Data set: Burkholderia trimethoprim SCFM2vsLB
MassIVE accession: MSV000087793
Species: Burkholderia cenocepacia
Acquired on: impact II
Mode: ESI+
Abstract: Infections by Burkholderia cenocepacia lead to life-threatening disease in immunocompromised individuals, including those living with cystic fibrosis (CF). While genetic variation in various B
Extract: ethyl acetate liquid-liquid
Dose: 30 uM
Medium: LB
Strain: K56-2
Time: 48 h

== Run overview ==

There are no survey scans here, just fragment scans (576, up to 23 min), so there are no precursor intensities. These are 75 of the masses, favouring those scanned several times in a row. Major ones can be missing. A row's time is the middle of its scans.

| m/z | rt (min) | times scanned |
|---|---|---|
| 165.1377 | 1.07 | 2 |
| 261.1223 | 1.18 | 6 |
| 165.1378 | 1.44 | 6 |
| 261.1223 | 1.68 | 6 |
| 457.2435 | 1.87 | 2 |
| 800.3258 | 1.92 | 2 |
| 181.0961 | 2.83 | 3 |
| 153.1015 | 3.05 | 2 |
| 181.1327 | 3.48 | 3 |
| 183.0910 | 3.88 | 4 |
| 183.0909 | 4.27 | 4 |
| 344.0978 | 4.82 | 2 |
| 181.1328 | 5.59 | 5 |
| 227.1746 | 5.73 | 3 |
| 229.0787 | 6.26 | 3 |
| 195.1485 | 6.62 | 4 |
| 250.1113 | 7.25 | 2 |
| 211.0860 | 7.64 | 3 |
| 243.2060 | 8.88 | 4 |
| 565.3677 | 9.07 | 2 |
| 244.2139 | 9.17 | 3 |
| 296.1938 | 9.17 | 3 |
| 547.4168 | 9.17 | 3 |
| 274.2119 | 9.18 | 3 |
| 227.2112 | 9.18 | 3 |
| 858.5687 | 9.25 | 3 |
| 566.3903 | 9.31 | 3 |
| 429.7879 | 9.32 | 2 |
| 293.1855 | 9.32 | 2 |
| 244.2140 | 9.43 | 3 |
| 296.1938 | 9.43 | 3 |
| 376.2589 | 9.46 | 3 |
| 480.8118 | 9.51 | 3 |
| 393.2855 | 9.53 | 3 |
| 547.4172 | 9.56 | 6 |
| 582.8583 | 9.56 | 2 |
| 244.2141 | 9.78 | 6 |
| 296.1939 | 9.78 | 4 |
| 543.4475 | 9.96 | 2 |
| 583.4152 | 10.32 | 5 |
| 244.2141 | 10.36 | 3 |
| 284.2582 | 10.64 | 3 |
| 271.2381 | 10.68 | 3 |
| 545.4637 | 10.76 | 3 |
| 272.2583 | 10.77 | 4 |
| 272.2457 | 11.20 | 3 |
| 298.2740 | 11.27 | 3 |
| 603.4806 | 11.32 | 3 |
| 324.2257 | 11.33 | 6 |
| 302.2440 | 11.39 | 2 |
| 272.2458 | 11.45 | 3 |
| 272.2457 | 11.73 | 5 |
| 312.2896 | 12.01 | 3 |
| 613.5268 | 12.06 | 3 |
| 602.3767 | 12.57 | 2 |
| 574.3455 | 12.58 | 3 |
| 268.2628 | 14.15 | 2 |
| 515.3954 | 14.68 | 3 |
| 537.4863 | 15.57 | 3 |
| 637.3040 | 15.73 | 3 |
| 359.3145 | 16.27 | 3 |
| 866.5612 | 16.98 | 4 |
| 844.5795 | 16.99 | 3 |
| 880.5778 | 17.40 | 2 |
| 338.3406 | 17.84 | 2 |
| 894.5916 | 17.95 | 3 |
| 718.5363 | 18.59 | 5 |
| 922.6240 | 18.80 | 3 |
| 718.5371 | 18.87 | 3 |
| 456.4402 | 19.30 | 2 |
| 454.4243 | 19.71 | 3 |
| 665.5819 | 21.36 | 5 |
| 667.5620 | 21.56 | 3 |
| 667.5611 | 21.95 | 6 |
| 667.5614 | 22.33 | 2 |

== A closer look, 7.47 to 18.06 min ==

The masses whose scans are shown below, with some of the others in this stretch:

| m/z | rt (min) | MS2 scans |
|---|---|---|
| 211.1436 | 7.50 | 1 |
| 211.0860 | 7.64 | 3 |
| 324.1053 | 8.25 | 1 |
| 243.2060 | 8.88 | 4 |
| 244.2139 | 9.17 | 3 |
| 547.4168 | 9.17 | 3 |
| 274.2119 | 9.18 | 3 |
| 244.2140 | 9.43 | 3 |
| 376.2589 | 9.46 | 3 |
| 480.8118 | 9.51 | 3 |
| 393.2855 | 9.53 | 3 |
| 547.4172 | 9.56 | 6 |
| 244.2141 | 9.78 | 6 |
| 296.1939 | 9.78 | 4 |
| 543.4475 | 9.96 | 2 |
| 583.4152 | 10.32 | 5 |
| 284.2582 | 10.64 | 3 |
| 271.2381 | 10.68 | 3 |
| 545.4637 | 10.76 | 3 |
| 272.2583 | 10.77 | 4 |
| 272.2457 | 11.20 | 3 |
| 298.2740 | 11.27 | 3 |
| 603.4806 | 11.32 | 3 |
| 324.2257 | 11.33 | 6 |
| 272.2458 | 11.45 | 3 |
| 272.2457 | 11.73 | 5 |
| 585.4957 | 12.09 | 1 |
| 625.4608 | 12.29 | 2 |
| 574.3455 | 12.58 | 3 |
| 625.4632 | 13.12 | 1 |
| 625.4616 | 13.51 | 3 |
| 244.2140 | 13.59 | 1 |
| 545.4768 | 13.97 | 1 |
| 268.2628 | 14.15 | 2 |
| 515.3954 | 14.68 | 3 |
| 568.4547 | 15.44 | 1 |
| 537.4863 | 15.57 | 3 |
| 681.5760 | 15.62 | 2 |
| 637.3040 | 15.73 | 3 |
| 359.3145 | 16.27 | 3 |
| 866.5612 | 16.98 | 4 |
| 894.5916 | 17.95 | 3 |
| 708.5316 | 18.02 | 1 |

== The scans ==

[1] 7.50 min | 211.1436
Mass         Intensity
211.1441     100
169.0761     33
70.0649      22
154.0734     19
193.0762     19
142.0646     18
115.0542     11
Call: The ion is C11H19N2O2+.

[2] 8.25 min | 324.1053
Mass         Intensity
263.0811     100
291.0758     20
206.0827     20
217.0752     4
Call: C18H15N2O4+; most likely C18H14N2O4 as [M+H]+. No structure assigned. The selected precursor is its M+1 isotope peak.

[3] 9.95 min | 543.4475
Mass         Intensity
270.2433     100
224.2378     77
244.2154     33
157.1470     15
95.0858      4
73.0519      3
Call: Tentative formulas, best first: C34H59N2O3+, score 0.10.

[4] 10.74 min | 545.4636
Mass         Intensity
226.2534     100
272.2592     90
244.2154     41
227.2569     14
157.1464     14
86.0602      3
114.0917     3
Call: Tentative formulas, best first: C34H61N2O3+, score 0.15.

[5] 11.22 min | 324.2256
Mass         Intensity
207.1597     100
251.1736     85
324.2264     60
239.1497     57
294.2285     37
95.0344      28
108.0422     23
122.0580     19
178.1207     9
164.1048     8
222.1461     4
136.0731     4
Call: C15H31N3NaO3+; most likely C15H31N3O3 as [M+Na]+. No structure assigned. Another ion of the same compound would help confirm this.
Peak formulas, by exact mass:
108.0422: C4H7NNaO+
324.2264: C15H31N3NaO3+ (precursor)

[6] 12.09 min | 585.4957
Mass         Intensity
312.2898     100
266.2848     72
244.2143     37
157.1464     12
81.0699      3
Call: Tentative formulas, best first: C37H65N2O3+, score 0.11.

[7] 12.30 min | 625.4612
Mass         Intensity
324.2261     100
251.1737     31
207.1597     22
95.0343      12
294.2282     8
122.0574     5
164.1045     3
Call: Tentative composition C30H62N6NaO6+.

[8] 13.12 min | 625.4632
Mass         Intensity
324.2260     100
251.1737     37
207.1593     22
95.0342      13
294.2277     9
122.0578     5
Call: Tentative composition C30H62N6NaO6+.
Peak formulas, by exact mass:
122.0578: C5H9NNaO+

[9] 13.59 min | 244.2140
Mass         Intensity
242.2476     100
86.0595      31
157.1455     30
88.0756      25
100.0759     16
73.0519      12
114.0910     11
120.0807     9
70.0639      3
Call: Unknown.

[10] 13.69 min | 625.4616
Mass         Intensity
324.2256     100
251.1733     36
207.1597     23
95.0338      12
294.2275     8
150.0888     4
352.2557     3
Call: Tentative composition C30H62N6NaO6+.

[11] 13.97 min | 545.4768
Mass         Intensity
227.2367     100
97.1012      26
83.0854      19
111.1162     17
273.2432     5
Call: Tentative formulas, best first: C32H65O6+, score 0.71. If right, neutral C32H64O6, [M+H]+. Under C32H65O6+: fragments: 273.2432 C16H33O3+, 227.2367 C15H31O+, 111.1162 C8H15+, 97.1012 C7H13+, 83.0854 C6H11+.

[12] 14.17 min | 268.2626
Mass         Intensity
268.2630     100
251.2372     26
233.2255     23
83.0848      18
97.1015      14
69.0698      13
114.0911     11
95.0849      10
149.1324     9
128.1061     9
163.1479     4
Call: The ion is C17H34NO+. This scan alone may not settle the call.
Peak formulas, by exact mass:
69.0698: C5H9+ (loss of C12H25NO)
83.0848: C6H11+ (loss of C11H23NO)
95.0849: C7H11+ (loss of C10H23NO)
97.1015: C7H13+ (loss of C10H21NO)
114.0911: C6H12NO+ (loss of C11H22)
128.1061: C7H14NO+ (loss of C10H20)
233.2255: C17H29+ (loss of H2O + NH3)
251.2372: C17H31O+ (loss of NH3)
268.2630: C17H34NO+ (precursor)

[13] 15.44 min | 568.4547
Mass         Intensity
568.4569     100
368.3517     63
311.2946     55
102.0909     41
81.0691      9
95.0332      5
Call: C33H62NO6+; most likely C33H61NO6 as [M+H]+. No structure assigned. Likely class: Fatty Acyls. This scan alone may not settle the call.
Possible structures for C33H61NO6 [M+H]+ (probability):
CCCCCCCCCCCCCCCCCC(=O)OCCN1C(C)(C)CC(OC(=O)CCC(=O)O)CC1(C)C (in silico) 0.20
none of these 0.80
Peak formulas, by exact mass:
81.0691: C6H9+
95.0332: C2H7O4+
102.0909: C5H12NO+
311.2946: C20H39O2+
368.3517: C23H46NO2+
568.4569: C33H62NO6+ (precursor)

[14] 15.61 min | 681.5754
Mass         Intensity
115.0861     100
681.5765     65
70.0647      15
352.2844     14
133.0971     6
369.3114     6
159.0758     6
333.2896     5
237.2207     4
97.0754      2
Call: [M+H]+ of C40H76N2O6; a weak lead is CCCCCCCCCCCCCC(CC(=O)NC(CCCN)C(=O)O)OC(=O)CC(O)CCCCCCCC1CC1CCCCCC or something close to it. Likely class: Carboxylic acids and derivatives.
Peak formulas, by exact mass:
70.0647: C4H8N+
115.0861: C5H11N2O+
133.0971: C5H13N2O2+
159.0758: C6H11N2O3+
333.2896: C21H37N2O+
352.2844: C21H38NO3+
681.5765: C40H77N2O6+ (precursor)

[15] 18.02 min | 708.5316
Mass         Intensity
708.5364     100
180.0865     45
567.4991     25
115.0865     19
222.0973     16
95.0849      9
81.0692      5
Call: [M+H]+ of C41H73NO8; a weak lead is Bacteriohopanetetrol carbapseudopentose ether, CC(CCC(O)C(O)C(O)COC1C(N)C(O)C(O)C1(O)CO)C1CCC2(C)C1CCC1(C)C2CCC2C3(C)CCCC(C)(C)C3CCC21C or something close to it. Likely class: Prenol lipids.
Possible structures for C41H73NO8 [M+H]+ (probability):
Bacteriohopanetetrol carbapseudopentose ether, CC(CCC(O)C(O)C(O)COC1C(N)C(O)C(O)C1(O)CO)C1CCC2(C)C1CCC1(C)C2CCC2C3(C)CCCC(C)(C)C3CCC21C 0.46
none of these 0.54
Peak formulas, by exact mass:
81.0692: C6H9+
95.0849: C7H11+
180.0865: C6H14NO5+
222.0973: C8H16NO6+
567.4991: C35H67O5+ (loss of C6H7NO3)
708.5364: C41H74NO8+ (precursor)

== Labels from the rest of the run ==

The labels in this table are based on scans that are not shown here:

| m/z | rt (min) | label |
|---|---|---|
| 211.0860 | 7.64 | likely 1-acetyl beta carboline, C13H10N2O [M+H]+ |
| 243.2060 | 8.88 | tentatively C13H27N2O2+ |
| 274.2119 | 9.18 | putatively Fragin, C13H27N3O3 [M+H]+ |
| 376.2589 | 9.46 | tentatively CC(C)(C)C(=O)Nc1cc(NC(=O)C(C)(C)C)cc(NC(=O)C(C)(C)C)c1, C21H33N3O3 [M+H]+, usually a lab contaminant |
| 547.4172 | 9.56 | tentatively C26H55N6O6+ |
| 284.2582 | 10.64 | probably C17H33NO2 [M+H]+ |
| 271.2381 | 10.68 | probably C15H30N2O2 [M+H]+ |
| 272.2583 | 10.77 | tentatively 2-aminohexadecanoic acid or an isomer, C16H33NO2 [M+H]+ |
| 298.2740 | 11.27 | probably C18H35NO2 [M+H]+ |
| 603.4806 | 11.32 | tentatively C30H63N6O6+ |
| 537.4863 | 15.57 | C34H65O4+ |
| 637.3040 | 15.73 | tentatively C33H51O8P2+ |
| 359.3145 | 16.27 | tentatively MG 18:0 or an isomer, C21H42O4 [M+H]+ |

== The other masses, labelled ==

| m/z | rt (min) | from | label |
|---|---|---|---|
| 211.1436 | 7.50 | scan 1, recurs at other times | probably C11H19N2O2+ (perhaps background, or a peak's tail) |
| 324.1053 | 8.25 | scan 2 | perhaps an isotope peak of C18H15N2O4+ |
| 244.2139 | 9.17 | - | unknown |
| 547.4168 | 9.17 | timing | probably [2M+H]+ of the molecule that gives 274.2119 (putatively Fragin) |
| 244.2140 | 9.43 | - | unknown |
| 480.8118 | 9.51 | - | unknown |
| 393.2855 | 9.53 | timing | probably [M+NH4]+ of the molecule that gives 376.2589 (C21H33N3O3), usually a lab contaminant |
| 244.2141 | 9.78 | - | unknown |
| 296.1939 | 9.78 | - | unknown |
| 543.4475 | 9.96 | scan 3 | unknown |
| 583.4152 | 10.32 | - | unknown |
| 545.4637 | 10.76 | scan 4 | unknown |
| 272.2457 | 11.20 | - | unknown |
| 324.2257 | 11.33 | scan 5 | probably C15H31N3O3 [M+Na]+ |
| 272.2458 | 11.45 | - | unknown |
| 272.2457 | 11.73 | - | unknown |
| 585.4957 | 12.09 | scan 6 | unknown |
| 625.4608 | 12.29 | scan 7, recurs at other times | tentatively C30H62N6NaO6+ (perhaps background, or a peak's tail) |
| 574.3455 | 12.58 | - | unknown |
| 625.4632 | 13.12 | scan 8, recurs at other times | tentatively C30H62N6NaO6+ (perhaps background, or a peak's tail) |
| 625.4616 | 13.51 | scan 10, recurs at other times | tentatively C30H62N6NaO6+ (perhaps background, or a peak's tail) |
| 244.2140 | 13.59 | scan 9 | unknown |
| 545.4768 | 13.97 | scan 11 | unknown |
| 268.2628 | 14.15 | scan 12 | probably C17H34NO+ |
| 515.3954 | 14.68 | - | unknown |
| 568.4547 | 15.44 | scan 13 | probably C33H61NO6 [M+H]+ |
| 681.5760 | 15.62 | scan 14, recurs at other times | tentatively CCCCCCCCCCCCCC(CC(=O)NC(CCCN)C(=O)O)OC(=O)CC(O)CCCCCCCC1CC1CCCCCC or an isomer, C40H76N2O6 [M+H]+ (perhaps background, or a peak's tail) |
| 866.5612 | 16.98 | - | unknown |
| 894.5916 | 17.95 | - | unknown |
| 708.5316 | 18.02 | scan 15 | tentatively Bacteriohopanetetrol carbapseudopentose ether or an isomer, C41H73NO8 [M+H]+ |

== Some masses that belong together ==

- At 9.18 min, 2 masses probably come from one molecule, putatively Fragin (C13H27N3O3): 274.2119 [M+H]+ and 547.4168 [2M+H]+.
- At 9.46 min, 2 masses probably come from one molecule, tentatively CC(C)(C)C(=O)Nc1cc(NC(=O)C(C)(C)C)cc(NC(=O)C(C)(C)C)c1 (C21H33N3O3), usually a lab contaminant: 376.2589 [M+H]+ and 393.2855 [M+NH4]+.